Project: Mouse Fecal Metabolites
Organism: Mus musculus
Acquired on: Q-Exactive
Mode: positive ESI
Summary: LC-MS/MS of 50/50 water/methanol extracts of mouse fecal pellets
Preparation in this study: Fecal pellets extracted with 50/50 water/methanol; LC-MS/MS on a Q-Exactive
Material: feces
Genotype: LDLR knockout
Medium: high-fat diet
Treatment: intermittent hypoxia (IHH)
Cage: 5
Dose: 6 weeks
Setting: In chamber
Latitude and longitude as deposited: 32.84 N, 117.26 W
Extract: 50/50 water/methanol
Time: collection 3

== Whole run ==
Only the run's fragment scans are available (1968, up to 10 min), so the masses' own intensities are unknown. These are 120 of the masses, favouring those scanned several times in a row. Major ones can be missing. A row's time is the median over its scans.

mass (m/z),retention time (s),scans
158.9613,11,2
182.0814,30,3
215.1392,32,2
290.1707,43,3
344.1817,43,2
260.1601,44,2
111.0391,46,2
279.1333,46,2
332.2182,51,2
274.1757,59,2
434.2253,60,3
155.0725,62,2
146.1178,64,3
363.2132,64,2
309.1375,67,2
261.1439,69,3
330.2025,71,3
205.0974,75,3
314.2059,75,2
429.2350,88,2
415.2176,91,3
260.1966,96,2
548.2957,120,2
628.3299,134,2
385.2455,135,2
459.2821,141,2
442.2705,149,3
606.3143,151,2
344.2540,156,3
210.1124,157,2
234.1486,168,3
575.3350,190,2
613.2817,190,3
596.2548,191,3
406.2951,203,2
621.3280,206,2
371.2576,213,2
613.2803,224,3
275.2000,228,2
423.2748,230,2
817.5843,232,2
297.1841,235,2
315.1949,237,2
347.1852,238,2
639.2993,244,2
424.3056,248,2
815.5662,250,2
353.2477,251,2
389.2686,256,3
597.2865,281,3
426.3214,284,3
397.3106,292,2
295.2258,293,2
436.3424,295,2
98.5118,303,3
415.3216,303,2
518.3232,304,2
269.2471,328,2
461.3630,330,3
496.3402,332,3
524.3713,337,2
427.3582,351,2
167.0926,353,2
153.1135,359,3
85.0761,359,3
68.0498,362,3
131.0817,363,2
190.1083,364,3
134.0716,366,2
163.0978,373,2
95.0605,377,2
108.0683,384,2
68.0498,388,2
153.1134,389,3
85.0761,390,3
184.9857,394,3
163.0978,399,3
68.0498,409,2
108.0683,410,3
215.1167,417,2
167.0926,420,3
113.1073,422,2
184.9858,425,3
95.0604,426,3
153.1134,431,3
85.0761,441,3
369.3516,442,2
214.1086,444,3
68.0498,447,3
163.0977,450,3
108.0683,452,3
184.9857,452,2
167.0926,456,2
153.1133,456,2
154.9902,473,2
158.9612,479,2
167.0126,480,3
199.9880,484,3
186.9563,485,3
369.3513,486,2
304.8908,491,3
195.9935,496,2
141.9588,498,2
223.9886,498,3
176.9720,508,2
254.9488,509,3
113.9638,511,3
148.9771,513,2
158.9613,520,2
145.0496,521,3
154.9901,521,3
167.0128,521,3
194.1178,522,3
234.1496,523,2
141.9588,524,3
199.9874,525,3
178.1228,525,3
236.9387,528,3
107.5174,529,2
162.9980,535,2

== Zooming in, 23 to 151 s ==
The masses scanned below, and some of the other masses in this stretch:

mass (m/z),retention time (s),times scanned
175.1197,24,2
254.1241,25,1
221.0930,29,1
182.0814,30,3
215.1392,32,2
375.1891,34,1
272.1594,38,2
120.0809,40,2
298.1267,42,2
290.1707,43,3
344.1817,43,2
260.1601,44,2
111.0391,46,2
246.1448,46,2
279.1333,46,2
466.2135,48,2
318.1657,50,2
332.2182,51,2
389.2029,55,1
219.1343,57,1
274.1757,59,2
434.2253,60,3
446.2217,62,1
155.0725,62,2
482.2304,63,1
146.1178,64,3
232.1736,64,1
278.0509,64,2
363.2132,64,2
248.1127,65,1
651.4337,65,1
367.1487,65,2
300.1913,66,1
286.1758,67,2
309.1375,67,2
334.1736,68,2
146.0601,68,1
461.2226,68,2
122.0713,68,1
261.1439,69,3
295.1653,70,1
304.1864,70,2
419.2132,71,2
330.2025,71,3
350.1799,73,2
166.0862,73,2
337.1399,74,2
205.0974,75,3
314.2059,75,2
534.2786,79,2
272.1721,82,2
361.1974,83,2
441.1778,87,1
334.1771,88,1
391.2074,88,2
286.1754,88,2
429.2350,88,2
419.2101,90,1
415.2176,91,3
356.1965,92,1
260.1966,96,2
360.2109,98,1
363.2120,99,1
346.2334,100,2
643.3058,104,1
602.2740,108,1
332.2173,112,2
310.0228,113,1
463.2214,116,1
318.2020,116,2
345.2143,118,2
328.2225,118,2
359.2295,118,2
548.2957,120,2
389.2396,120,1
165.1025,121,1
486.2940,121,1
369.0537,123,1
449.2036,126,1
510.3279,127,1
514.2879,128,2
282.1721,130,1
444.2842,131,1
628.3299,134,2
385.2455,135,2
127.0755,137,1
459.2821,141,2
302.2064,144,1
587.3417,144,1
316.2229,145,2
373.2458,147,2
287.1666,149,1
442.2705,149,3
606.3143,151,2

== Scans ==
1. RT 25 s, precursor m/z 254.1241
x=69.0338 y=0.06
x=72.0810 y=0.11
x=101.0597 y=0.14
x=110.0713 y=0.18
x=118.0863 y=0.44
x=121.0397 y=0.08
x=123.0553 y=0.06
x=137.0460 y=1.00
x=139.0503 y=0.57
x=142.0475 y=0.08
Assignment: [M+NH4]+ of C10H12N4O3; probably Didanosine, O=c1nc[nH]c2c1ncn2C1CCC(CO)O1 or a near isomer. (p = 0.72).
Candidates for C10H12N4O3 [M+NH4]+, with the chance of each: Didanosine, O=c1nc[nH]c2c1ncn2C1CCC(CO)O1: 0.45 | none of these: 0.55
Peak assignments: 69.0338 = C4H5O+ loss of C6H11N5O2 | 72.0810 = C4H10N+ loss of C6H6N4O3 | 101.0597 = C5H9O2+ loss of C5H7N5O | 110.0713 = C5H8N3+ loss of C5H8N2O3 | 118.0863 = C5H12NO2+ loss of C5H4N4O | 121.0397 = C6H5N2O+ loss of C4H11N3O2 | 123.0553 = C6H7N2O+ loss of C4H9N3O2 | 137.0460 = C5H5N4O+ loss of C5H11NO2 | 139.0503 = C6H7N2O2+ loss of C4H9N3O

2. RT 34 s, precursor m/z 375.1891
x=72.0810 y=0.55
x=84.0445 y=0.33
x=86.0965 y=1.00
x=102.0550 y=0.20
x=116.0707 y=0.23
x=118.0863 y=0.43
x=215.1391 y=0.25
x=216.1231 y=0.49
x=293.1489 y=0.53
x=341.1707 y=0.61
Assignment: Best ion formula, uncertain: C15H27N4O7+. (p = 0.52).
Peak assignments: 72.0810 = C4H10N+ | 84.0445 = C4H6NO+ | 86.0965 = C5H12N+ | 102.0550 = C4H8NO2+ | 116.0707 = C5H10NO2+ | 118.0863 = C5H12NO2+ | 215.1391 = C10H19N2O3+ loss of C5H8N2O4 | 216.1231 = C10H18NO4+ loss of C5H9N3O3

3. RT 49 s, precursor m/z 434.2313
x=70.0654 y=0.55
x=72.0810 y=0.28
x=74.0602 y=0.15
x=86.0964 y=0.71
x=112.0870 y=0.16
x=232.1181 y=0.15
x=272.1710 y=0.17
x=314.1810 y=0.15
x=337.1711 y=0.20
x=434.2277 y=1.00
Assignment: Small ions: 86.0964 C5H12N+, 74.0602 C3H8NO+, 72.0810 C4H10N+, 70.0654 C4H8N+. Possible markers: 86.0964 (leucine or isoleucine immonium), 70.0654 (proline immonium).

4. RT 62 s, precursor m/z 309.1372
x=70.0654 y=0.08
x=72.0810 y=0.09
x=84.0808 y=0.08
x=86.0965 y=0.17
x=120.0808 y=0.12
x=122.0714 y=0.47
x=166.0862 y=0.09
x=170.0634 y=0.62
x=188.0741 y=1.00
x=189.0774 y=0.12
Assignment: [M]+ of C14H21N4O2S; best candidate, uncertain: Cc1ncc(C[n+]2c(CCO)sc(CCO)c2C)c(N)n1. (p = 0.55). Likely class: Diazines.
Candidates for C14H21N4O2S [M]+, with the chance of each: Cc1ncc(C[n+]2c(CCO)sc(CCO)c2C)c(N)n1: 0.55 | Cc1ncc(C[n+]2c(C(C)O)sc(CCO)c2C)c(N)n1: 0.03 | none of these: 0.42
Peak assignments: 70.0654 = C4H8N+ | 72.0810 = C4H10N+ | 84.0808 = C5H10N+ | 86.0965 = C5H12N+ | 120.0808 = C8H10N+ loss of C6H11N3O2S | 122.0714 = C6H8N3+ loss of C8H13NO2S | 166.0862 = C9H12NO2+ loss of C5H9N3S | 170.0634 = C8H12NOS+ loss of C6H9N3O | 188.0741 = C8H14NO2S+ loss of C6H7N3

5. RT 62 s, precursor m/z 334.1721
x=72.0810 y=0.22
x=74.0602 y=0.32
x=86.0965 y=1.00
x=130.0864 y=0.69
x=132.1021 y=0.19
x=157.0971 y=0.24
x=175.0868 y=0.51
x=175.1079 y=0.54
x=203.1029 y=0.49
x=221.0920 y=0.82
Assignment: Small ions: 86.0965 C5H12N+, 74.0602 C3H8NO+, 72.0810 C4H10N+. Possible markers: 86.0965 (leucine or isoleucine immonium).

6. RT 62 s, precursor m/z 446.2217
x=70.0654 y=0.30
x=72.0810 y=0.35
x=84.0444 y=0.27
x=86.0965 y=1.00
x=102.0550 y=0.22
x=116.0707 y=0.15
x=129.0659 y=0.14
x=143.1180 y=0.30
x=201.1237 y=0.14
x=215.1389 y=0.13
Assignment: Best ion formula, uncertain: C18H32N5O8+. This ion alone may not settle the call. (p = 0.50).
Peak assignments: 70.0654 = C4H8N+ | 72.0810 = C4H10N+ | 84.0444 = C4H6NO+ | 86.0965 = C5H12N+ | 102.0550 = C4H8NO2+ | 116.0707 = C5H10NO2+ | 129.0659 = C5H9N2O2+ | 143.1180 = C7H15N2O+ | 201.1237 = C9H17N2O3+ | 215.1389 = C10H19N2O3+

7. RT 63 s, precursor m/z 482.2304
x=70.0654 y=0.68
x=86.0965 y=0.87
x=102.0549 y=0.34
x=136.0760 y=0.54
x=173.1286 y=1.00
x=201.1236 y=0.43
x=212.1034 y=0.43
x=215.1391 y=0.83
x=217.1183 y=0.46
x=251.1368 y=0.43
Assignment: Best ion formula, uncertain: C19H36N3O11+. (p = 0.56).
Peak assignments: 70.0654 = C4H8N+ | 86.0965 = C5H12N+ | 102.0549 = C4H8NO2+ | 136.0760 = C8H10NO+ | 173.1286 = C8H17N2O2+ | 201.1236 = C9H17N2O3+ | 212.1034 = C9H14N3O3+ | 215.1391 = C10H19N2O3+ | 217.1183 = C9H17N2O4+

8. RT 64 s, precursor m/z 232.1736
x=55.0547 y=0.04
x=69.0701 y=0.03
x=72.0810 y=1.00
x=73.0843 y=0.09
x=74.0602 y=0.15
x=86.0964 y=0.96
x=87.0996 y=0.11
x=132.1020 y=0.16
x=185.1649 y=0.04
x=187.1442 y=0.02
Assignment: Tentatively H-Ile-Val-OH, CCC(C)C(N)C(=O)NC(C(=O)O)C(C)C or a related isomer (C11H22N2O3, [M+H]+). The selected precursor is its M+1 isotope peak. (p = 0.66)

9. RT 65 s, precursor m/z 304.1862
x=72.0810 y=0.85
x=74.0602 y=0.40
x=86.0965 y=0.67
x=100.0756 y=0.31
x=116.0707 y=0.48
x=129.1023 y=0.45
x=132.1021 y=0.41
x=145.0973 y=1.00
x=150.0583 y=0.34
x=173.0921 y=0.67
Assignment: Ion C13H26N3O5+, likely [M+H]+ of C13H25N3O5; structure open. (p = 0.73).
Peak assignments: 72.0810 = C4H10N+ | 74.0602 = C3H8NO+ | 86.0965 = C5H12N+ | 100.0756 = C5H10NO+ | 116.0707 = C5H10NO2+ loss of C8H16N2O3 | 129.1023 = C6H13N2O+ loss of C7H13NO4 | 132.1021 = C6H14NO2+ loss of C7H12N2O3 | 145.0973 = C6H13N2O2+ loss of C7H13NO3 | 173.0921 = C7H13N2O3+ loss of C6H13NO2

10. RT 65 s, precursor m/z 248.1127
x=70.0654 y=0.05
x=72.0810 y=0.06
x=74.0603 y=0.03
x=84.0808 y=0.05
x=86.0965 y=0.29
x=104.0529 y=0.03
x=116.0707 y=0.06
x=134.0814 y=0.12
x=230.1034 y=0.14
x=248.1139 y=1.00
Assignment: Ion C11H14N5O2+, likely [M+H]+ of C11H13N5O2; structure open.

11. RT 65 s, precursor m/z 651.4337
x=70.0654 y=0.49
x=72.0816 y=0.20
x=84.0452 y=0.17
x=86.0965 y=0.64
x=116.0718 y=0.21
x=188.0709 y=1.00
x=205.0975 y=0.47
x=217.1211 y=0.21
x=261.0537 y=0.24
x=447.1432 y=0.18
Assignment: Small ions: 116.0718 C5H10NO2+, 86.0965 C5H12N+, 84.0452 C4H6NO+, 72.0816 C4H10N+, 70.0654 C4H8N+. Possible markers: 86.0965 (leucine or isoleucine immonium), 84.0452 (glutamate or glutamine fragment), 70.0654 (proline immonium).

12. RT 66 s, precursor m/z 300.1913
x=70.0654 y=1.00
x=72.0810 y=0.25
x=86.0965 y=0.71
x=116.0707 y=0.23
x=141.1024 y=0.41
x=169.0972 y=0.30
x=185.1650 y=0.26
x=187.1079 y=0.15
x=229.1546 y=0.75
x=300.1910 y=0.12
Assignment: Tentatively Ala-Pro-Ile, CCC(C)C(NC(=O)C1CCCN1C(=O)C(C)N)C(=O)O or a related isomer (C14H25N3O4, [M+H]+). (p = 0.51).
Candidates for C14H25N3O4 [M+H]+, with the chance of each: Ala-Pro-Ile, CCC(C)C(NC(=O)C1CCCN1C(=O)C(C)N)C(=O)O: 0.11 | Ala-Pro-Leu, CC(C)CC(NC(=O)C1CCCN1C(=O)C(C)N)C(=O)O: 0.05 | none of these: 0.84
Peak assignments: 70.0654 = C4H8N+ | 72.0810 = C4H10N+ | 86.0965 = C5H12N+ | 116.0707 = C5H10NO2+ loss of C9H16N2O2 | 141.1024 = C7H13N2O+ loss of C7H13NO3 | 169.0972 = C8H13N2O2+ loss of C6H13NO2 | 185.1650 = C10H21N2O+ loss of C4H5NO3 | 187.1079 = C8H15N2O3+ loss of C6H11NO | 229.1546 = C11H21N2O3+ loss of C3H5NO | 300.1910 = C14H26N3O4+ precursor

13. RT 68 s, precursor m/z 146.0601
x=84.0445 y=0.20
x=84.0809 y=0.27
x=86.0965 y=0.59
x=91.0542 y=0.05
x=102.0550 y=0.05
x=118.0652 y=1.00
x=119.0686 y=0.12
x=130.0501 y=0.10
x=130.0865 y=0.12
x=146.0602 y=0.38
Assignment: Ion formula C9H8NO+; adduct and structure open. This scan alone may not settle the call.

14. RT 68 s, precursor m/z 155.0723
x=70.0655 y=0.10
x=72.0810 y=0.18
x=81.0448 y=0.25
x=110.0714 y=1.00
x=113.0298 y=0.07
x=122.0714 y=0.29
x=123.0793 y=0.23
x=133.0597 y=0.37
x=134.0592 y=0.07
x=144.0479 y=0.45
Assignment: No annotation.

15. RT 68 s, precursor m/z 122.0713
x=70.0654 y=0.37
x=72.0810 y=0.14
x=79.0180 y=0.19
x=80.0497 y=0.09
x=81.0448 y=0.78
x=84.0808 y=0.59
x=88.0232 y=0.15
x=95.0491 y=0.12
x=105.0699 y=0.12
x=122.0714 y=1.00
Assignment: Ion formula C6H8N3+; adduct and structure open.

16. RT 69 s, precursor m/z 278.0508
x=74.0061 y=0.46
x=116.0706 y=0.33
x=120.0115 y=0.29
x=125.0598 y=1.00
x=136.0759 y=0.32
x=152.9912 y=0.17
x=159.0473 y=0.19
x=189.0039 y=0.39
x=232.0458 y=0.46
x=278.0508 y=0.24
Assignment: Ion C10H16NO4S2+, likely [M+H]+ of C10H15NO4S2; structure open. (p = 0.79). Likely class: Carboxylic acids and derivatives.
Candidates for C10H15NO4S2 [M+H]+, with the chance of each: NC(CSSCC1C(=O)CCCC1=O)C(=O)O (in silico): 0.15 | none of these: 0.85
Peak assignments: 74.0061 = C2H4NS+ | 116.0706 = C5H10NO2+ loss of C5H6O2S2 | 120.0115 = C3H6NO2S+ loss of C7H10O2S | 125.0598 = C7H9O2+ loss of C3H7NO2S2 | 136.0759 = C8H10NO+ loss of C2H6O3S2 | 159.0473 = C7H11O2S+ loss of C3H5NO2S | 189.0039 = C7H9O2S2+ loss of C3H7NO2 | 232.0458 = C9H14NO2S2+ loss of CH2O2 | 278.0508 = C10H16NO4S2+ precursor

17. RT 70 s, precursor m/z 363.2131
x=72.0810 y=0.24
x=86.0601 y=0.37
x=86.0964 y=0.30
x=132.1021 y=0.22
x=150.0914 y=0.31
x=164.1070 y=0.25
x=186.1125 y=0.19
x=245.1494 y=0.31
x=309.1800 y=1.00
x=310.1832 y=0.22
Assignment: Ion C16H31N2O7+, likely [M+H]+ of C16H30N2O7; structure open. (p = 0.85).
Peak assignments: 72.0810 = C4H10N+ | 86.0601 = C4H8NO+ | 86.0964 = C5H12N+ | 132.1021 = C6H14NO2+ | 150.0914 = C9H12NO+ | 164.1070 = C10H14NO+ | 186.1125 = C9H16NO3+ loss of C7H15NO4 | 245.1494 = C11H21N2O4+ loss of C5H10O3 | 309.1800 = C16H25N2O4+ loss of 3 H2O

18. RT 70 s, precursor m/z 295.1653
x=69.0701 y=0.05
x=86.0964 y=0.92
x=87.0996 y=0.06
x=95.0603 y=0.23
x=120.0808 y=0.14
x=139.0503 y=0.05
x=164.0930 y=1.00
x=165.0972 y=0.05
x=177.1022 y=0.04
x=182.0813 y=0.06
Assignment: Ion formula C15H23N2O4+; adduct and structure open. (p = 1.00). Likely class: Carboxylic acids and derivatives.
Peak assignments: 69.0701 = C5H9+ | 86.0964 = C5H12N+ | 95.0603 = C5H7N2+ | 120.0808 = C8H10N+ loss of C7H13NO4 | 139.0503 = C6H7N2O2+ loss of C9H16O2 | 177.1022 = C10H13N2O+ loss of C5H10O3 | 182.0813 = C9H12NO3+ loss of C6H11NO

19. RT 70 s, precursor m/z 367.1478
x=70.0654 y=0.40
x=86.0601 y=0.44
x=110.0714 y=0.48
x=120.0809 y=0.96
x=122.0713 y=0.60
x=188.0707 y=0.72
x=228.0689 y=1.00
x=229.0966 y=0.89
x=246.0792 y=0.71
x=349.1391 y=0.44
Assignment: Likely calcium adduct ion: CaC17H29NO3S+. (p = 0.52)

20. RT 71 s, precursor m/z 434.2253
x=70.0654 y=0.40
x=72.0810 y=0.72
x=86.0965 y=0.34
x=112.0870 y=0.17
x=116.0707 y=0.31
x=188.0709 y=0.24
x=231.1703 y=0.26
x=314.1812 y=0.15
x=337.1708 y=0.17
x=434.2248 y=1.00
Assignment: Ion C17H32N5O8+, likely [M+H]+ of C17H31N5O8; structure open. (p = 0.89). Likely class: Carboxylic acids and derivatives. This scan alone may not settle the call.
Peak assignments: 70.0654 = C4H8N+ | 72.0810 = C4H10N+ | 86.0965 = C5H12N+ | 112.0870 = C5H10N3+ | 116.0707 = C5H10NO2+ | 188.0709 = C11H10NO2+ | 231.1703 = C11H23N2O3+ | 337.1708 = C12H25N4O7+ loss of C5H7NO | 434.2248 = C17H32N5O8+ precursor

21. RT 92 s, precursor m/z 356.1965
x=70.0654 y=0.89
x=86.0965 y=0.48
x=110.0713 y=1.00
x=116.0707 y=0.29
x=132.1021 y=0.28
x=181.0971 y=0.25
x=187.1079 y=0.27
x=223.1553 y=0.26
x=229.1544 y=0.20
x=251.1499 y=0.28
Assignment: Formula candidates: C20H26N3O3+ 0.56. If right, neutral C20H25N3O3, [M+H]+. If C20H26N3O3+: peaks explained: 229.1544 C11H21N2O3+, 187.1079 C8H15N2O3+, 181.0971 C9H13N2O2+, 132.1021 C6H14NO2+, 116.0707 C5H10NO2+, 110.0713 C5H8N3+, 86.0965 C5H12N+, 70.0654 C4H8N+.

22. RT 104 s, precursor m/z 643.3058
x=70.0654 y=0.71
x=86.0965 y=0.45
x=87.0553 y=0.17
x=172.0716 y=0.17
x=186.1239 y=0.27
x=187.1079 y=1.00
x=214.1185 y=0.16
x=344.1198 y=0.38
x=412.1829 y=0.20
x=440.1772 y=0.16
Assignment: Best ion formula, uncertain: C26H43N8O11+. This ion alone may not settle the call. (p = 0.88).
Peak assignments: 70.0654 = C4H8N+ | 86.0965 = C5H12N+ | 87.0553 = C3H7N2O+ | 172.0716 = C6H10N3O3+ | 186.1239 = C8H16N3O2+ | 187.1079 = C8H15N2O3+ | 214.1185 = C9H16N3O3+ | 440.1772 = C18H26N5O8+

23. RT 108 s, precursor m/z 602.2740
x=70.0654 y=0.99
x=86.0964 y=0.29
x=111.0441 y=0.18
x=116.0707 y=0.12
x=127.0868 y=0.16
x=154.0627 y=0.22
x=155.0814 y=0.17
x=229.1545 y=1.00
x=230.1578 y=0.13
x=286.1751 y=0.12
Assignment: Ion formula C24H40N7O11+; adduct and structure open. (p = 0.98). Likely class: Polypeptides.
Peak assignments: 70.0654 = C4H8N+ | 86.0964 = C5H12N+ | 111.0441 = C6H7O2+ | 116.0707 = C5H10NO2+ | 127.0868 = C6H11N2O+ | 154.0627 = C8H10O3+• | 155.0814 = C7H11N2O2+ | 229.1545 = C11H21N2O3+ | 286.1751 = C13H24N3O4+

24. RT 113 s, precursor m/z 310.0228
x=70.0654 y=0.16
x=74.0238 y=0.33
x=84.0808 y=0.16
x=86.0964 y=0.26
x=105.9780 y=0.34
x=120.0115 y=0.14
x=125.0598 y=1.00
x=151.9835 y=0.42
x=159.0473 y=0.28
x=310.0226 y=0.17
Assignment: Formula candidates: C9H12NO9S+ 0.48; C9H14NO7P2+ 0.09. Small ions: 86.0964 C5H12N+, 84.0808 C5H10N+, 74.0238 C2H4NO2+, 70.0654 C4H8N+. Possible markers: 86.0964 (leucine or isoleucine immonium), 84.0808 (lysine or pipecolate immonium), 70.0654 (proline immonium).

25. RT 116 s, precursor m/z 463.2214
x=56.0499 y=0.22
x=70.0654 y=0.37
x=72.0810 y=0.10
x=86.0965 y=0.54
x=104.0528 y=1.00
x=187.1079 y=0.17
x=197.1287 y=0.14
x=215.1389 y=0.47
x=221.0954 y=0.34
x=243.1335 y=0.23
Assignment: Ion C19H35N4O7S+, likely [M+H]+ of C19H34N4O7S; structure open. (p = 0.99).
Candidates for C19H34N4O7S [M+H]+, with the chance of each: CSCCC(NC(=O)C(CC(C)C)NC(=O)C(N)CCC(=O)O)C(=O)NC(C)C(=O)O (in silico): 0.13 | CCC(C)C(NC(=O)C(N)CCC(=O)O)C(=O)NC(CCSC)C(=O)NC(C)C(=O)O (in silico): 0.03 | none of these: 0.84
Peak assignments: 56.0499 = C3H6N+ | 70.0654 = C4H8N+ | 72.0810 = C4H10N+ | 86.0965 = C5H12N+ | 104.0528 = C4H10NS+ | 187.1079 = C8H15N2O3+ | 197.1287 = C10H17N2O2+ | 215.1389 = C10H19N2O3+ | 243.1335 = C11H19N2O4+

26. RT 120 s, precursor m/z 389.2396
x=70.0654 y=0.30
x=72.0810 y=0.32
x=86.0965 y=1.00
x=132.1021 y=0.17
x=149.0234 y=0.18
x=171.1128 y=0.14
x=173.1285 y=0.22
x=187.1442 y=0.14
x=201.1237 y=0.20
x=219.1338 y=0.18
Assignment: Ion C17H33N4O6+, likely [M+H]+ of C17H32N4O6; structure open. This scan alone may not settle the call. (p = 0.81).
Peak assignments: 70.0654 = C4H8N+ | 72.0810 = C4H10N+ | 86.0965 = C5H12N+ | 132.1021 = C6H14NO2+ | 149.0234 = C8H5O3+ | 171.1128 = C8H15N2O2+ | 173.1285 = C8H17N2O2+ | 187.1442 = C9H19N2O2+ | 201.1237 = C9H17N2O3+ loss of C8H16N2O3 | 219.1338 = C9H19N2O4+ loss of C8H14N2O2

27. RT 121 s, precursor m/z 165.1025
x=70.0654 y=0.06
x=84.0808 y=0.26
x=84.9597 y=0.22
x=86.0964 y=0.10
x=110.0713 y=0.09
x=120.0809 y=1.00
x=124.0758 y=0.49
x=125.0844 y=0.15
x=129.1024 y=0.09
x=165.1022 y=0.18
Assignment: Best ion formula, uncertain: C9H13N2O+. (p = 0.84).
Peak assignments: 70.0654 = C4H8N+ loss of C5H5NO | 84.0808 = C5H10N+ loss of C4H3NO | 120.0809 = C8H10N+ loss of CH3NO | 124.0758 = C7H10NO+ loss of C2H3N | 165.1022 = C9H13N2O+ precursor

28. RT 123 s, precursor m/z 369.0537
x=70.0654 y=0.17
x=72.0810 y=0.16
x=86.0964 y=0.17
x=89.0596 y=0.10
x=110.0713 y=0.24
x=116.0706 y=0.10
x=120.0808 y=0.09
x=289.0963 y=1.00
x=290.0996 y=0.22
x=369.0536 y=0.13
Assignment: Formula candidates: C18H13N2O5S+ 0.20. Precursor loses SO3 to 289.0963. Small ions: 120.0808 C8H10N+, 116.0706 C5H10NO2+, 89.0596 C4H9O2+, 86.0964 C5H12N+, 72.0810 C4H10N+, 70.0654 C4H8N+. Possible markers: 86.0964 (leucine or isoleucine immonium), 70.0654 (proline immonium).

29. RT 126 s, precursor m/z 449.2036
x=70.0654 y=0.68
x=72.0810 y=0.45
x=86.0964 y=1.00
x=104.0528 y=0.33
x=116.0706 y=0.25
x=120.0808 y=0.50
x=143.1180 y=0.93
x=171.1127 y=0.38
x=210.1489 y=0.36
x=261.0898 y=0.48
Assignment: Ion C18H33N4O7S+, likely [M+H]+ of C18H32N4O7S; structure open. (p = 0.93). Likely class: Polypeptides.
Candidates for C18H32N4O7S [M+H]+, with the chance of each: CCC(C)C(NC(=O)CN)C(=O)NC(CCC(=O)O)C(=O)NC(CCSC)C(=O)O (in silico): 0.14 | none of these: 0.86
Peak assignments: 70.0654 = C4H8N+ | 72.0810 = C4H10N+ | 86.0964 = C5H12N+ | 104.0528 = C4H10NS+ | 116.0706 = C5H10NO2+ | 120.0808 = C8H10N+ | 143.1180 = C7H15N2O+ | 171.1127 = C8H15N2O2+ | 210.1489 = C12H20NO2+ | 261.0898 = C10H17N2O4S+ loss of C8H16N2O3

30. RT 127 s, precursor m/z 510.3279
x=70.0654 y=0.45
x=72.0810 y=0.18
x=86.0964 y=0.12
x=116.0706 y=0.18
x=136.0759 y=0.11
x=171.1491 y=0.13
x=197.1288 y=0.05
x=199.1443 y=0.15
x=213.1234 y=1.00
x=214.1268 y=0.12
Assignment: Ion C25H44N5O6+, likely [M+H]+ of C25H43N5O6; structure open. (p = 0.95). Likely class: Polypeptides.
Candidates for C25H43N5O6 [M+H]+, with the chance of each: CC(C)CC(N)C(=O)NC(CC(C)C)C(=O)NC(C)C(=O)N1CCCC1C(=O)N1CCCC1C(=O)O (in silico): 0.06 | CCC(C)C(N)C(=O)NC(C(=O)NC(C)C(=O)N1CCCC1C(=O)N1CCCC1C(=O)O)C(C)CC (in silico): 0.03 | CCC(C)C(NC(=O)C(N)CC(C)C)C(=O)NC(C)C(=O)N1CCCC1C(=O)N1CCCC1C(=O)O (in silico): 0.03 | none of these: 0.88
Peak assignments: 70.0654 = C4H8N+ | 72.0810 = C4H10N+ | 86.0964 = C5H12N+ | 116.0706 = C5H10NO2+ | 136.0759 = C8H10NO+ | 171.1491 = C9H19N2O+ | 197.1288 = C10H17N2O2+ | 199.1443 = C10H19N2O2+ | 213.1234 = C10H17N2O3+

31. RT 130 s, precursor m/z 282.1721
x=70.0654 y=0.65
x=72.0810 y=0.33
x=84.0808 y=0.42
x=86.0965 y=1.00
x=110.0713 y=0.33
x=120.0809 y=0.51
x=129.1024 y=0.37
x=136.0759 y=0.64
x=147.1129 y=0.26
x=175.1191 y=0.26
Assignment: Small ions: 120.0809 C8H10N+, 86.0965 C5H12N+, 84.0808 C5H10N+, 72.0810 C4H10N+, 70.0654 C4H8N+. Possible markers: 120.0809 (phenylalanine immonium), 86.0965 (leucine or isoleucine immonium), 84.0808 (lysine or pipecolate immonium).

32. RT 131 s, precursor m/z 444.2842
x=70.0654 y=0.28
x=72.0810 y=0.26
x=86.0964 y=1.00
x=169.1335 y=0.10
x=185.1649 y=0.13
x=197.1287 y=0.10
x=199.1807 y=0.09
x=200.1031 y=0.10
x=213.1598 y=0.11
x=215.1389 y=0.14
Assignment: Best ion formula, uncertain: C20H38N5O6+. (p = 0.70).
Peak assignments: 70.0654 = C4H8N+ | 72.0810 = C4H10N+ | 86.0964 = C5H12N+ | 169.1335 = C9H17N2O+ | 185.1649 = C10H21N2O+ | 197.1287 = C10H17N2O2+ | 199.1807 = C11H23N2O+ | 200.1031 = C8H14N3O3+ | 213.1598 = C11H21N2O2+ | 215.1389 = C10H19N2O3+

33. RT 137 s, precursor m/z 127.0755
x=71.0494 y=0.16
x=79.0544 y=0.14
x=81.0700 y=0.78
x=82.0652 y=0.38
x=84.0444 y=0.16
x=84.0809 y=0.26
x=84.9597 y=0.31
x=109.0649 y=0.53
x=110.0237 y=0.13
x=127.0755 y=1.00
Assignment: Precursor loses H2O to 109.0649, CH2O2 to 81.0700. Small ions: 84.0444 C4H6NO+, 82.0652 C5H8N+, 81.0700 C6H9+, 79.0544 C6H7+. Possible markers: 84.0444 (glutamate or glutamine fragment).

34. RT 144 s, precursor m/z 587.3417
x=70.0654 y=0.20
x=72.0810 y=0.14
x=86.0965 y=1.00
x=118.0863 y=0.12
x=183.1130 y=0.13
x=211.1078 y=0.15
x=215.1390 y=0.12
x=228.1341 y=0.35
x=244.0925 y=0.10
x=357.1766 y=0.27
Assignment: Ion C26H47N6O9+, likely [M+H]+ of C26H46N6O9; structure open. (p = 0.99). Likely class: Polypeptides.
Peak assignments: 70.0654 = C4H8N+ | 72.0810 = C4H10N+ | 86.0965 = C5H12N+ | 118.0863 = C5H12NO2+ | 183.1130 = C9H15N2O2+ | 211.1078 = C10H15N2O3+ | 215.1390 = C10H19N2O3+ | 228.1341 = C10H18N3O3+ | 244.0925 = C9H14N3O5+ | 357.1766 = C15H25N4O6+

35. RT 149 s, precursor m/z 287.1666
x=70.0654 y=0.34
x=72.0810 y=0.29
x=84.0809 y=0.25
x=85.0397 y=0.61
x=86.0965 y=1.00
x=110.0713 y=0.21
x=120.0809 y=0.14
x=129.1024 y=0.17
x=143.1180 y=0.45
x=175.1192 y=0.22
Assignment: Small ions: 86.0965 C5H12N+, 85.0397 C3H5N2O+, 84.0809 C5H10N+, 72.0810 C4H10N+, 70.0654 C4H8N+. Possible markers: 86.0965 (leucine or isoleucine immonium), 84.0809 (lysine or pipecolate immonium), 70.0654 (proline immonium).

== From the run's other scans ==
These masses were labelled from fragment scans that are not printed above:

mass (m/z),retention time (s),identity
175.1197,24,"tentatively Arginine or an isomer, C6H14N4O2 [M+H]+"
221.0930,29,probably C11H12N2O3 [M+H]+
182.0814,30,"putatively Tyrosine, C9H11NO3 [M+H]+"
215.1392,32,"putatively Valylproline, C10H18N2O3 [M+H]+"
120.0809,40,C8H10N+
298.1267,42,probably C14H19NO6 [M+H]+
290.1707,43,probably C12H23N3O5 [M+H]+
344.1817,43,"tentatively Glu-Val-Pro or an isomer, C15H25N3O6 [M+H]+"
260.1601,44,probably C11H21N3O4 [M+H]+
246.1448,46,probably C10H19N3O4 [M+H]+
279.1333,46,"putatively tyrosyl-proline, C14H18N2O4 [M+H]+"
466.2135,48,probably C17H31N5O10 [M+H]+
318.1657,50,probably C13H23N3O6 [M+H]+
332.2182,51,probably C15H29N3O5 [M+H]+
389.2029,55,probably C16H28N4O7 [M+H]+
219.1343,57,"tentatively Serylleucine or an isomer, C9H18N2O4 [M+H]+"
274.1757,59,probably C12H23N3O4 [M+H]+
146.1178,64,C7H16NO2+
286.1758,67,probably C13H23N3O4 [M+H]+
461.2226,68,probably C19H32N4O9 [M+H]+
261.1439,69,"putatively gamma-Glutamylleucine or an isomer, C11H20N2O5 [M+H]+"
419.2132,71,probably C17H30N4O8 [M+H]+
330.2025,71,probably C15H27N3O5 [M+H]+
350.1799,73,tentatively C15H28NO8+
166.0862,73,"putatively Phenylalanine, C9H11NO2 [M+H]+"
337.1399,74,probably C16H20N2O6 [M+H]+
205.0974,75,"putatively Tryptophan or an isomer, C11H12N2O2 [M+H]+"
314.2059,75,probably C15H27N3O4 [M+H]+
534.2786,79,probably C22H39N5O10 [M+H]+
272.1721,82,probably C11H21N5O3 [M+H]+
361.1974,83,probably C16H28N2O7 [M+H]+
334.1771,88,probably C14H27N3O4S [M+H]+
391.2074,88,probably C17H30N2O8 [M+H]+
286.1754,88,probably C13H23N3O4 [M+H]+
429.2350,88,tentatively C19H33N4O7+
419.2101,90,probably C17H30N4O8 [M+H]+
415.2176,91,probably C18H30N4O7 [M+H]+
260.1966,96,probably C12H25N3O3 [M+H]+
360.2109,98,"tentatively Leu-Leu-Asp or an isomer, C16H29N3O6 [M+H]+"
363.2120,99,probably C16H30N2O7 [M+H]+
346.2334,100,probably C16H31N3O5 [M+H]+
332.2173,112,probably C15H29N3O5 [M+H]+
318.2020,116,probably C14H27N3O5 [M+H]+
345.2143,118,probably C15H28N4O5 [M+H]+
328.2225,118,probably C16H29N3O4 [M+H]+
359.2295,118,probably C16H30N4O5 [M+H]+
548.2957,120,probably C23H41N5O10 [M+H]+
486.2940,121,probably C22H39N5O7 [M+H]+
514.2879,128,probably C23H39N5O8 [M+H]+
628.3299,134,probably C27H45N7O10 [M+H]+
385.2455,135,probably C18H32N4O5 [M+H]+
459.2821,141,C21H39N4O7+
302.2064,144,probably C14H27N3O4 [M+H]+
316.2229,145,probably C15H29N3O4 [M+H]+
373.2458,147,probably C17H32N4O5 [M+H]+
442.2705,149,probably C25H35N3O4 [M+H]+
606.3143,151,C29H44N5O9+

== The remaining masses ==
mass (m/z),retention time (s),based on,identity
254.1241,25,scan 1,"likely Didanosine or an isomer, C10H12N4O3 [M+NH4]+"
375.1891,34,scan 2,tentatively C15H27N4O7+
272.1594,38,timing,probably [M+H-H2O]+ of the molecule that gives 290.1707 (C12H23N3O5)
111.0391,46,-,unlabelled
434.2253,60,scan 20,probably C17H31N5O8 [M+H]+
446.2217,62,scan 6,tentatively C18H32N5O8+
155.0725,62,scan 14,unlabelled
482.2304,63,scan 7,tentatively C19H36N3O11+
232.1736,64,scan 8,perhaps an isotope peak of C11H23N2O3+
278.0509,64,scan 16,probably C10H15NO4S2 [M+H]+
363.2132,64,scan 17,probably C16H30N2O7 [M+H]+
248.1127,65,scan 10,probably C11H13N5O2 [M+H]+
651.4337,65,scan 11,unlabelled
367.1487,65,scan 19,probably a calcium adduct ion
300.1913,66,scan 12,"tentatively Ala-Pro-Ile or an isomer, C14H25N3O4 [M+H]+"
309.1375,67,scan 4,"tentatively Cc1ncc(C[n+]2c(CCO)sc(CCO)c2C)c(N)n1, C14H21N4O2S [M]+"
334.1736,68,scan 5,unlabelled
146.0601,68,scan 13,probably C9H8NO+
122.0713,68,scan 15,probably C6H8N3+
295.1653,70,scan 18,C15H23N2O4+
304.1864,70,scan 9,probably C13H25N3O5 [M+H]+
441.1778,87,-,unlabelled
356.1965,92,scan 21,unlabelled
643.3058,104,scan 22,tentatively C26H43N8O11+
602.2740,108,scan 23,C24H40N7O11+
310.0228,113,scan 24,unlabelled
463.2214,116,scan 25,probably C19H34N4O7S [M+H]+
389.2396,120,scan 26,probably C17H32N4O6 [M+H]+
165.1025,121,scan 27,tentatively C9H13N2O+
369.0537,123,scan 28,unlabelled
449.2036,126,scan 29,probably C18H32N4O7S [M+H]+
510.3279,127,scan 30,probably C25H43N5O6 [M+H]+
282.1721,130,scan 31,unlabelled
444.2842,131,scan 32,tentatively C20H38N5O6+
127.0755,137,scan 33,unlabelled
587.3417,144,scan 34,probably C26H46N6O9 [M+H]+
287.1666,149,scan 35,unlabelled

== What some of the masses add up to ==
- At 43 s, 2 masses probably come from one molecule, C12H23N3O5: 290.1707 [M+H]+ and 272.1594 [M+H-H2O]+.